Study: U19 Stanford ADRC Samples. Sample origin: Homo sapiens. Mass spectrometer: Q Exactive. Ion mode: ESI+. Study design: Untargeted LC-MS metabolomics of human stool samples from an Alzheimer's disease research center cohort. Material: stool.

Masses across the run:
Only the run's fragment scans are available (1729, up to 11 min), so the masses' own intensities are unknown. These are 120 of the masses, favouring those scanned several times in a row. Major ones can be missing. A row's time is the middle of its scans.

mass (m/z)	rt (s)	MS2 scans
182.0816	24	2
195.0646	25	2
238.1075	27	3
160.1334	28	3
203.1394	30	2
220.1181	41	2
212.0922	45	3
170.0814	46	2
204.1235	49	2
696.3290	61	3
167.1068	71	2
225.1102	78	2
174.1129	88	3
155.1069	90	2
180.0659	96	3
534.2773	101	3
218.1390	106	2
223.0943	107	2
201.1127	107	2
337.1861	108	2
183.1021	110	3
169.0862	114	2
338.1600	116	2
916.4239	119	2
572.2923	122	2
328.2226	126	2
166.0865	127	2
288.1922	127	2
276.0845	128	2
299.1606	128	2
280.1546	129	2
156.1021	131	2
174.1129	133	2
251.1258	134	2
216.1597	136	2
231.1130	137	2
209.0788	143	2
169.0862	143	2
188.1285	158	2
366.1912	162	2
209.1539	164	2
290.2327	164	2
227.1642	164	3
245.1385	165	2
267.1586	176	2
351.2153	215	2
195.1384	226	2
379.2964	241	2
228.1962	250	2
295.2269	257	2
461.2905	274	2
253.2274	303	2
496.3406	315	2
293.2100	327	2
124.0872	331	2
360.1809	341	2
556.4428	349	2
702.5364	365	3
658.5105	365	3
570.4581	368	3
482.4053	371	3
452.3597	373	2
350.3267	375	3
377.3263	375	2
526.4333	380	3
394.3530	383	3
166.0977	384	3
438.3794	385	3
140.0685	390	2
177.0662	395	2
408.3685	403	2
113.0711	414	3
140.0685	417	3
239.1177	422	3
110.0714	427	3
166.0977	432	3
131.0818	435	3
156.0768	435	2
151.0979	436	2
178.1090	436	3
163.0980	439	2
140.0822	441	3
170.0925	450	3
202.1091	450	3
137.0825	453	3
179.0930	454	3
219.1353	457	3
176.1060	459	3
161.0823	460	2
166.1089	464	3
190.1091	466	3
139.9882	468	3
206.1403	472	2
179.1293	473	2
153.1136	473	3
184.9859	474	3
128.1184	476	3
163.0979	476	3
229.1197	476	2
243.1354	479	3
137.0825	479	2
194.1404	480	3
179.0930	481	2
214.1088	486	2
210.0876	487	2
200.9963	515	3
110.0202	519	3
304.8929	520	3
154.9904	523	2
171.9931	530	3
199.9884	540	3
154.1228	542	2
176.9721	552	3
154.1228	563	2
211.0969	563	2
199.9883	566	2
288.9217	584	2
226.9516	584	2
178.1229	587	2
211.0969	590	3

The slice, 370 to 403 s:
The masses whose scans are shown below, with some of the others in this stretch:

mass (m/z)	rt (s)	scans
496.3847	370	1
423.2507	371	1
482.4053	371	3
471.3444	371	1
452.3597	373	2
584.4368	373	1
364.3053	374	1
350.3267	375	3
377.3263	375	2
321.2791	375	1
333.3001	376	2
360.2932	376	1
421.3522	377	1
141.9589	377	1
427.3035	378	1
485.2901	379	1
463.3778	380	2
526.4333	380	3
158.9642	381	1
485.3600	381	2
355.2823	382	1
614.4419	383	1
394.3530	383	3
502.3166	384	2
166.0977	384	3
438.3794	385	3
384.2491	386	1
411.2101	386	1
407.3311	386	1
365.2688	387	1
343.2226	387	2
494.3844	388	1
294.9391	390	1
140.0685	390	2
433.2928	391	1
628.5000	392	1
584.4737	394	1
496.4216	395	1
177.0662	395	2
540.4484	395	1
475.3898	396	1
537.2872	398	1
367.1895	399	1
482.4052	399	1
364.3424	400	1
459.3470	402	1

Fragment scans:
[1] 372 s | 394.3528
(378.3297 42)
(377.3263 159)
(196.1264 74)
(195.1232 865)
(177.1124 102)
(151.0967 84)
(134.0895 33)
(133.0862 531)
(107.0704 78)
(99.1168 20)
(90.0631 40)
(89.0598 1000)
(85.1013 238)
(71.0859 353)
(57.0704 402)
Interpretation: Ion C21H48NO5+, likely [M+NH4]+ of C21H44O5; structure open. Class: Organooxygen compounds.
Peak formulas, by exact mass: m/z 57.0704 C4H9+; m/z 71.0859 C5H11+; m/z 85.1013 C6H13+; m/z 107.0704 C4H11O3+; m/z 151.0967 C6H15O4+; m/z 195.1232 C8H19O5+; m/z 377.3263 C21H45O5+

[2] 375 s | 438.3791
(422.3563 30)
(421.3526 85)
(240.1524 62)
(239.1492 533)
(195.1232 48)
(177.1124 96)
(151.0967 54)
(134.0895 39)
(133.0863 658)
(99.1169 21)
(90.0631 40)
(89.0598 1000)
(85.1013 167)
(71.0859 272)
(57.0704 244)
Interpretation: Ion C23H52NO6+, likely [M+NH4]+ of C23H48O6; structure open. Class: Organooxygen compounds.
Peak formulas, by exact mass: m/z 57.0704 C4H9+; m/z 71.0859 C5H11+; m/z 85.1013 C6H13+; m/z 151.0967 C6H15O4+; m/z 195.1232 C8H19O5+; m/z 239.1492 C10H23O6+; m/z 421.3526 C23H49O6+

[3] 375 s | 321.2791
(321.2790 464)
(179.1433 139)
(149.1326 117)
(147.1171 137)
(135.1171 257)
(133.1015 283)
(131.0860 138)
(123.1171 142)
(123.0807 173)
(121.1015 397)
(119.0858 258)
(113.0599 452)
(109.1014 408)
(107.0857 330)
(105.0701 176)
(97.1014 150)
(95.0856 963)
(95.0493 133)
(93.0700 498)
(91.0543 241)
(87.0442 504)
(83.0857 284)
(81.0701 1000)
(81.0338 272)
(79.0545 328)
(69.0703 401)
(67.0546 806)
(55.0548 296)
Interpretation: The ion is C21H37O2+.
Peak formulas, by exact mass: m/z 55.0548 C4H7+; m/z 67.0546 C5H7+; m/z 69.0703 C5H9+; m/z 79.0545 C6H7+; m/z 81.0338 C5H5O+; m/z 81.0701 C6H9+; m/z 83.0857 C6H11+; m/z 87.0442 C4H7O2+; m/z 91.0543 C7H7+; m/z 93.0700 C7H9+; m/z 95.0493 C6H7O+; m/z 95.0856 C7H11+; m/z 97.1014 C7H13+; m/z 105.0701 C8H9+; m/z 107.0857 C8H11+; m/z 109.1014 C8H13+; m/z 113.0599 C6H9O2+; m/z 119.0858 C9H11+; m/z 121.1015 C9H13+; m/z 123.0807 C8H11O+; m/z 123.1171 C9H15+; m/z 131.0860 C10H11+; m/z 133.1015 C10H13+; m/z 135.1171 C10H15+; m/z 147.1171 C11H15+; m/z 149.1326 C11H17+; m/z 179.1433 C12H19O+; m/z 321.2790 C21H37O2+ precursor

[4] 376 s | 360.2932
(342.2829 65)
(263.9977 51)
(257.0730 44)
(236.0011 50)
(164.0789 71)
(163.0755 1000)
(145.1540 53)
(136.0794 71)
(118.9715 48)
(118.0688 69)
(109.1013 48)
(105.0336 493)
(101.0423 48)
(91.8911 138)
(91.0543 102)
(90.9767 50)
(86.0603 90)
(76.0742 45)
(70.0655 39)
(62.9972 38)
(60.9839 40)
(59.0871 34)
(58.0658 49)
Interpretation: Fragments with one fitting formula: 91.0543 C7H7+, 86.0603 C4H8NO+. Ranked ion formulas (unconfirmed): C20H42NO2S+, score 0.18. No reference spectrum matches.

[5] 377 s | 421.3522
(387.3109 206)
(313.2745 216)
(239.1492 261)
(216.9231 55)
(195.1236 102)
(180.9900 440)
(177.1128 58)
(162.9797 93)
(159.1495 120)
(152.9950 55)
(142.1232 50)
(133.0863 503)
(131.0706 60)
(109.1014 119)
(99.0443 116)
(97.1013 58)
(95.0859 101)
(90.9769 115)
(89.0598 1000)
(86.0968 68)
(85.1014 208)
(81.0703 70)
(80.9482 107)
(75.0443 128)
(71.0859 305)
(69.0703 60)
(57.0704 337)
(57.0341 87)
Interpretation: Ion C23H49O6+, likely [M+H]+ of C23H48O6; structure open. Class: Organooxygen compounds.
Ranked candidates for C23H48O6 [M+H]+: 2-[2-[2-[2-(2-tridecoxyethoxy)ethoxy]ethoxy]ethoxy]ethanol, CCCCCCCCCCCCCOCCOCCOCCOCCOCCO: 0.48; other: 0.52
Peak formulas, by exact mass: m/z 57.0341 C3H5O+; m/z 57.0704 C4H9+; m/z 69.0703 C5H9+; m/z 71.0859 C5H11+; m/z 75.0443 C3H7O2+; m/z 81.0703 C6H9+; m/z 85.1014 C6H13+; m/z 95.0859 C7H11+; m/z 97.1013 C7H13+; m/z 99.0443 C5H7O2+; m/z 109.1014 C8H13+; m/z 131.0706 C6H11O3+; m/z 195.1236 C8H19O5+; m/z 239.1492 C10H23O6+; m/z 387.3109 C22H43O5+

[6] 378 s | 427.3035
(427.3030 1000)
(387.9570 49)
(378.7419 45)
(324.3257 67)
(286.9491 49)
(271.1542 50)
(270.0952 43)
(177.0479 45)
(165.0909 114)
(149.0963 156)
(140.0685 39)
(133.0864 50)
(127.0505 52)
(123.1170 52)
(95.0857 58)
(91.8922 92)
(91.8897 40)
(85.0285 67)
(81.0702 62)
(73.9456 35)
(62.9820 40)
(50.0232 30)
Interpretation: Fragments with one fitting formula: 149.0963 C10H13O+, 133.0864 C6H13O3+, 127.0505 C5H7N2O2+, 123.1170 C9H15+, 95.0857 C7H11+, 85.0285 C4H5O2+, 81.0702 C6H9+. No confident formula. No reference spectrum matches.

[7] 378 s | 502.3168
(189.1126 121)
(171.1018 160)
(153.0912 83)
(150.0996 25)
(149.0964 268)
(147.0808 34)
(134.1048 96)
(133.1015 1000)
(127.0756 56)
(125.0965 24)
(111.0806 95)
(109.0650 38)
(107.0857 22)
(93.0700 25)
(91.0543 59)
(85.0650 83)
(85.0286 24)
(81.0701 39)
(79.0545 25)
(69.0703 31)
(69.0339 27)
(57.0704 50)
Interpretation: Level 3: C29H40O6 | [M+NH4]+ | CCCc1ccc(C2OC(C(O)CO)C3OC(c4ccc(CCC)cc4)OC(CCC)C3O2)cc1 or isomer. Belongs to Benzenoids / Benzene and substituted derivatives.
Peak formulas, by exact mass: m/z 79.0545 C6H7+; m/z 85.0650 C5H9O+; m/z 91.0543 C7H7+; m/z 109.0650 C7H9O+; m/z 133.1015 C10H13+; m/z 147.0808 C10H11O+; m/z 149.0964 C10H13O+; m/z 153.0912 C9H13O2+; m/z 171.1018 C9H15O3+; m/z 189.1126 C9H17O4+

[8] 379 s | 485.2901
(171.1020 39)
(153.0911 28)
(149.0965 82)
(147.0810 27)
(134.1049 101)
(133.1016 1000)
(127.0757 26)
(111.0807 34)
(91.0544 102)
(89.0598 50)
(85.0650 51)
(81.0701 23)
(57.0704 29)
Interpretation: Comes out with scan 7, and together they fit one molecule, C29H40O6, as [M+NH4]+ there and [M+H]+ here. [M+H]+ of C29H40O6; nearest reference CCCc1ccc(C2OC(C(O)CO)C3OC(c4ccc(CCC)cc4)OC(CCC)C3O2)cc1, or a close isomer. Class: Benzene and substituted derivatives.
Peak formulas, by exact mass: m/z 91.0544 C7H7+; m/z 111.0807 C7H11O+; m/z 133.1016 C10H13+; m/z 147.0810 C10H11O+; m/z 149.0965 C10H13O+; m/z 153.0911 C9H13O2+

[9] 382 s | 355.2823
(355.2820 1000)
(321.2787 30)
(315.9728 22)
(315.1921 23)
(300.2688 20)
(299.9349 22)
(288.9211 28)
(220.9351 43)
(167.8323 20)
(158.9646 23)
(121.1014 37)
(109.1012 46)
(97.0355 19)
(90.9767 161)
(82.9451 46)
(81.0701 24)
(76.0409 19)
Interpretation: The ion is C19H40NaO4+. This ion alone may not settle the call.

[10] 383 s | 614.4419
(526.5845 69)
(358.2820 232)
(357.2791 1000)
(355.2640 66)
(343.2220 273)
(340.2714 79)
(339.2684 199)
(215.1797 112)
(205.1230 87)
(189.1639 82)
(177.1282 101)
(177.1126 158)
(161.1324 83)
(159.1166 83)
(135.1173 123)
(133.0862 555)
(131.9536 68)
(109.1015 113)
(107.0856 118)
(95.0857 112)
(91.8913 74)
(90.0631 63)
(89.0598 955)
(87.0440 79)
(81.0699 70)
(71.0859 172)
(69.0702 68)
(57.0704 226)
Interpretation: Fragments with one fitting formula: 161.1324 C12H17+, 159.1166 C12H15+, 135.1173 C10H15+, 133.0862 C6H13O3+, 109.1015 C8H13+, 107.0856 C8H11+, 95.0857 C7H11+, 89.0598 C4H9O2+, 87.0440 C4H7O2+, 81.0699 C6H9+, 71.0859 C5H11+, 69.0702 C5H9+, 57.0704 C4H9+. No confident formula. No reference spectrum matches.

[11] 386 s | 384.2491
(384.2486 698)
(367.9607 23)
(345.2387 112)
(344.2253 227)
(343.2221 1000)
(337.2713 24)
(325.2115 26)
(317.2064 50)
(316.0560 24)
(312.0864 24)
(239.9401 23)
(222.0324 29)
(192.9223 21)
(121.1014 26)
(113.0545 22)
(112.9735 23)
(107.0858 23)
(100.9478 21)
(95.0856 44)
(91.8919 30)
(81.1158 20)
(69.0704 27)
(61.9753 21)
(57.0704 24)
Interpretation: Ranked ion formulas (unconfirmed): C19H34N3O5+, score 0.09. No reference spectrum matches.

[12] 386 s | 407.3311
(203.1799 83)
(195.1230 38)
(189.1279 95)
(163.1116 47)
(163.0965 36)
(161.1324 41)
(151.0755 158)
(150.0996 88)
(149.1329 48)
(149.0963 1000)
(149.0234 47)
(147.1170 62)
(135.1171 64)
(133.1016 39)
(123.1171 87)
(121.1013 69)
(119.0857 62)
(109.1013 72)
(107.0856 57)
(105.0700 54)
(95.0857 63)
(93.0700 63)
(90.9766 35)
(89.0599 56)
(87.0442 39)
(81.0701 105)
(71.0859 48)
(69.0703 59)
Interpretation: Tentative composition C29H43O+. This ion alone may not settle the call.
Peak formulas, by exact mass: m/z 69.0703 C5H9+; m/z 71.0859 C5H11+; m/z 81.0701 C6H9+; m/z 93.0700 C7H9+; m/z 95.0857 C7H11+; m/z 105.0700 C8H9+; m/z 107.0856 C8H11+; m/z 109.1013 C8H13+; m/z 119.0857 C9H11+; m/z 121.1013 C9H13+; m/z 123.1171 C9H15+; m/z 135.1171 C10H15+; m/z 147.1170 C11H15+; m/z 149.0963 C10H13O+; m/z 149.1329 C11H17+; m/z 161.1324 C12H17+; m/z 163.1116 C11H15O+; m/z 189.1279 C13H17O+; m/z 203.1799 C15H23+

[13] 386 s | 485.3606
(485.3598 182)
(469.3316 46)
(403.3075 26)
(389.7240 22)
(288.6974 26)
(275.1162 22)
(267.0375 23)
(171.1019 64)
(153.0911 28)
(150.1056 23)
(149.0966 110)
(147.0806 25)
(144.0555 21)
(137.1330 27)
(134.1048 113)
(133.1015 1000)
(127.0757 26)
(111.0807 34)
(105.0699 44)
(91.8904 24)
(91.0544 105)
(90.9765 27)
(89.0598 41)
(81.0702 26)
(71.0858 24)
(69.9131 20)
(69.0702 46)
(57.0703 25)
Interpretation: Ion C29H50NaO4+, likely [M+Na]+ of C29H50O4; structure open. Class: Prenol lipids. This ion alone may not settle the call.
Peak formulas, by exact mass: m/z 69.0702 C5H9+; m/z 91.0544 C7H7+; m/z 105.0699 C8H9+; m/z 133.1015 C10H13+; m/z 149.0966 C10H13O+; m/z 171.1019 C9H15O3+; m/z 485.3598 C29H50NaO4+ precursor

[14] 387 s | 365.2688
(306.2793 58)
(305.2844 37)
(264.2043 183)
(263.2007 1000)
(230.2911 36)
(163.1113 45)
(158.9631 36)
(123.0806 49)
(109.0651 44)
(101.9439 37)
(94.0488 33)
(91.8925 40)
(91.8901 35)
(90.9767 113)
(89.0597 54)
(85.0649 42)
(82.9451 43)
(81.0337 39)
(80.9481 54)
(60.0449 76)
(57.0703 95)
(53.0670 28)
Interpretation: Ion C22H37O4+, likely [M+H]+ of C22H36O4; structure open.
Peak formulas, by exact mass: m/z 57.0703 C4H9+; m/z 85.0649 C5H9O+; m/z 109.0651 C7H9O+; m/z 123.0806 C8H11O+; m/z 163.1113 C11H15O+; m/z 263.2007 C17H27O2+

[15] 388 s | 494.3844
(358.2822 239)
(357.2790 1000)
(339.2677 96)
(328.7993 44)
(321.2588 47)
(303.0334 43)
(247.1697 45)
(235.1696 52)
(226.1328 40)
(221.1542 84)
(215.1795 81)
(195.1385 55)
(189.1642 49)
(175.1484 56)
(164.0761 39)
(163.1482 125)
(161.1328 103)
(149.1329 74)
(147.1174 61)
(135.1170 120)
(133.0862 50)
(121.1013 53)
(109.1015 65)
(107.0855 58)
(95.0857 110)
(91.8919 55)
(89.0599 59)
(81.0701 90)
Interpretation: Ion C29H52NO5+, likely [M+NH4]+ of C29H48O5; structure open. Some main peaks are unassigned, so the spectrum may be mixed.

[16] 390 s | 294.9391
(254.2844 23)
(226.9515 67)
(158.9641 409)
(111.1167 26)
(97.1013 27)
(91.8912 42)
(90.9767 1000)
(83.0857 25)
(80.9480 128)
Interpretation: Reads as salt cluster ion.

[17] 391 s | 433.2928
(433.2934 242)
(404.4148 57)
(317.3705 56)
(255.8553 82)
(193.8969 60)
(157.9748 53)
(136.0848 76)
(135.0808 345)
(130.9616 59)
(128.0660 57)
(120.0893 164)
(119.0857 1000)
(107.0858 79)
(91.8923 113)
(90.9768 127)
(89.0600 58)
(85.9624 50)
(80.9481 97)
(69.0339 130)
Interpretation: Fragments with one fitting formula: 135.0808 C9H11O+, 119.0857 C9H11+, 107.0858 C8H11+, 89.0600 C4H9O2+, 69.0339 C4H5O+. No confident formula. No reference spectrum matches.

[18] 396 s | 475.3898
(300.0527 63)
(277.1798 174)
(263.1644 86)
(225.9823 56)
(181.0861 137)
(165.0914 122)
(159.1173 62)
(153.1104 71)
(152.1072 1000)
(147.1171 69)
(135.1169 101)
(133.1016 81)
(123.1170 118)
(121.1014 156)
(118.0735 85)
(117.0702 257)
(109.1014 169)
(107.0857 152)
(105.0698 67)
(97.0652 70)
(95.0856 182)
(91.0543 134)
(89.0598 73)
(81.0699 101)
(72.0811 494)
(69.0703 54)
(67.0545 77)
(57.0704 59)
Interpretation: Tentative composition C29H51N2O3+.
Peak formulas, by exact mass: m/z 57.0704 C4H9+; m/z 67.0545 C5H7+; m/z 69.0703 C5H9+; m/z 72.0811 C4H10N+; m/z 81.0699 C6H9+; m/z 91.0543 C7H7+; m/z 95.0856 C7H11+; m/z 97.0652 C6H9O+; m/z 105.0698 C8H9+; m/z 107.0857 C8H11+; m/z 109.1014 C8H13+; m/z 117.0702 C9H9+; m/z 121.1014 C9H13+; m/z 123.1170 C9H15+; m/z 133.1016 C10H13+; m/z 135.1169 C10H15+; m/z 147.1171 C11H15+; m/z 152.1072 C9H14NO+; m/z 159.1173 C12H15+; m/z 165.0914 C10H13O2+; m/z 181.0861 C10H13O3+; m/z 263.1644 C16H23O3+; m/z 277.1798 C17H25O3+

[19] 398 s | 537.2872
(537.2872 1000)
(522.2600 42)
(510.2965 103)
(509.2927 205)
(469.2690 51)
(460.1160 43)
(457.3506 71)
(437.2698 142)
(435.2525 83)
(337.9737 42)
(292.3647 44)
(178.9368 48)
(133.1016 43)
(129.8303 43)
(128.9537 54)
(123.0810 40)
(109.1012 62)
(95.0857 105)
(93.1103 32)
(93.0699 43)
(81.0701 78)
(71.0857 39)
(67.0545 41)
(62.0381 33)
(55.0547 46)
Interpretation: Tentative composition C33H37N4O3+. This scan alone may not settle the call.
Ranked candidates for C33H36N4O3 [M+H]+: C=Cc1c(C)c2cc3nc(c(C)c4nc(cc5[nH]c(cc1[nH]2)c(C)c5CC)C(C)=C4)C(CCC(=O)OC=O)C3C: 0.09; C=Cc1c2[nH]c(c1C)C=C1NC(=C3CC(=O)OC(=O)c4c3[nH]c(c4C)C=c3[nH]c(c(C)c3CC)=C2)C(CC)C1C: 0.04; other: 0.87
Peak formulas, by exact mass: m/z 55.0547 C4H7+; m/z 67.0545 C5H7+; m/z 71.0857 C5H11+; m/z 81.0701 C6H9+; m/z 93.0699 C7H9+; m/z 95.0857 C7H11+; m/z 109.1012 C8H13+; m/z 123.0810 C8H11O+; m/z 133.1016 C10H13+; m/z 435.2525 C26H33N3O3+•; m/z 437.2698 C29H33N4+; m/z 509.2927 C32H37N4O2+; m/z 537.2872 C33H37N4O3+ precursor

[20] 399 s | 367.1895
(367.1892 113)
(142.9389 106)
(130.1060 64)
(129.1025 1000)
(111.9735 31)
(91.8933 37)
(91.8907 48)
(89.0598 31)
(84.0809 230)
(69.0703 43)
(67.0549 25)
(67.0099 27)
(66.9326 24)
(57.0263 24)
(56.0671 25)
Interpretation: Fragments with one fitting formula: 129.1025 C6H13N2O+, 84.0809 C5H10N+. Ranked ion formulas (unconfirmed): C15H31N2O6S+, score 0.31. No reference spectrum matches.

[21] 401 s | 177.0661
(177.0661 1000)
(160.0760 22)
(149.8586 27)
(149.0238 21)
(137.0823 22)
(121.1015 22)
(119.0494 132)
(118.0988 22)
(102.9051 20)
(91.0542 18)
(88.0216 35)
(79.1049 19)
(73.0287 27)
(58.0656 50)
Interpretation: Ranked ion formulas (unconfirmed): C9H9N2O2+, score 0.61. Under C9H9N2O2+: fragments: 119.0494 C8H7O+, 91.0542 C7H7+, 73.0287 C3H5O2+. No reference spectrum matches.

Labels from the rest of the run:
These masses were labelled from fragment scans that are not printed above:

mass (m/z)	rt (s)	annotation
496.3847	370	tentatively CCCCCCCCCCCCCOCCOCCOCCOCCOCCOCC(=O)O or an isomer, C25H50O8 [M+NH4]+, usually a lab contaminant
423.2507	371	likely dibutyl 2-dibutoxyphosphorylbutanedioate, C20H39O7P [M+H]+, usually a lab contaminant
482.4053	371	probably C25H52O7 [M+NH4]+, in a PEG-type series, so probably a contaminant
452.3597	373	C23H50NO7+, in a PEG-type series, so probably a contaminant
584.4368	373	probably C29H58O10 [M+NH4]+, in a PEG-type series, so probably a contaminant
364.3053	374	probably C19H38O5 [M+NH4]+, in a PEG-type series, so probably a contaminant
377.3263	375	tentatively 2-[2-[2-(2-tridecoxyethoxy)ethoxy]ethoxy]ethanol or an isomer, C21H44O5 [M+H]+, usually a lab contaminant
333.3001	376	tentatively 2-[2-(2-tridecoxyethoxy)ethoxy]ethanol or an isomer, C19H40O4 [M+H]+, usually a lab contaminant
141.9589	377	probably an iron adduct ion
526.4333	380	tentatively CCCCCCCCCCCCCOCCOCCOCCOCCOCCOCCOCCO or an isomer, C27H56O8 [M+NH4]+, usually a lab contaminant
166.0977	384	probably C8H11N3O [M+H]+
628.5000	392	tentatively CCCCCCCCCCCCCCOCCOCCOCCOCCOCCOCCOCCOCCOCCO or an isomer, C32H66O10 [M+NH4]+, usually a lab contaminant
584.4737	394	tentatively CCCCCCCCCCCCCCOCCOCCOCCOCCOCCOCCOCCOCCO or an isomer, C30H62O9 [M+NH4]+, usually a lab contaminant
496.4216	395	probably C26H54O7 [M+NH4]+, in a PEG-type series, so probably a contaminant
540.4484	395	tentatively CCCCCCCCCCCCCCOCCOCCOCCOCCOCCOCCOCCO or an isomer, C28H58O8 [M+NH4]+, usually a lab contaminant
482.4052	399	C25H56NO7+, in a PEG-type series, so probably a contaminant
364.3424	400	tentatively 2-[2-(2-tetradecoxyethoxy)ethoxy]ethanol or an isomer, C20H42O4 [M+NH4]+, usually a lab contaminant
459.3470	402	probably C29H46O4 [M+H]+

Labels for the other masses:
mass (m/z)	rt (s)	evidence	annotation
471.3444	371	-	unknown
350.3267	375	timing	probably [M+NH4]+ of the molecule that gives 333.3001 (tentatively 2-[2-(2-tridecoxyethoxy)ethoxy]ethanol or an isomer), usually a lab contaminant
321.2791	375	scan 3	C21H37O2+
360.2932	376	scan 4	unknown
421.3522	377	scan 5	probably C23H48O6 [M+H]+
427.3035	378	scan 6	unknown
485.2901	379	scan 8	tentatively CCCc1ccc(C2OC(C(O)CO)C3OC(c4ccc(CCC)cc4)OC(CCC)C3O2)cc1 or an isomer, C29H40O6 [M+H]+
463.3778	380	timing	probably [M+H]+ of the molecule that gives 485.3600 (C29H50O4)
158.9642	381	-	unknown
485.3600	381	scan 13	probably C29H50O4 [M+Na]+
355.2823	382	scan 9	probably C19H40NaO4+
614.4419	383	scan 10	unknown
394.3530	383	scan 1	probably C21H44O5 [M+NH4]+, in a PEG-type series, so probably a contaminant
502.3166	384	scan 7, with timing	probably [M+NH4]+ of the molecule that gives 485.2901 (C29H40O6)
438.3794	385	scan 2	probably C23H48O6 [M+NH4]+, in a PEG-type series, so probably a contaminant
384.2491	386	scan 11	unknown
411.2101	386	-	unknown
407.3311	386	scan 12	tentatively C29H43O+
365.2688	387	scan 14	probably C22H36O4 [M+H]+
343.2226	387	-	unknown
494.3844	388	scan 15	probably C29H48O5 [M+NH4]+ (the spectrum may be mixed)
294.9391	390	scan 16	probably a salt cluster ion
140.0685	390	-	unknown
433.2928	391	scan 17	unknown
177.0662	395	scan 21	unknown
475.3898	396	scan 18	tentatively C29H51N2O3+
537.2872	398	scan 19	tentatively C33H37N4O3+
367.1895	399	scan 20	unknown

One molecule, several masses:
- At 376 s, 2 masses probably come from one molecule, tentatively 2-[2-(2-tridecoxyethoxy)ethoxy]ethanol or an isomer (C19H40O4), usually a lab contaminant: 333.3001 [M+H]+ and 350.3267 [M+NH4]+.
- At 379 s, 2 masses probably come from one molecule, tentatively CCCc1ccc(C2OC(C(O)CO)C3OC(c4ccc(CCC)cc4)OC(CCC)C3O2)cc1 or an isomer (C29H40O6): 485.2901 [M+H]+ and 502.3166 [M+NH4]+.
- At 381 s, 2 masses probably come from one molecule, C29H50O4: 485.3600 [M+Na]+ and 463.3778 [M+H]+.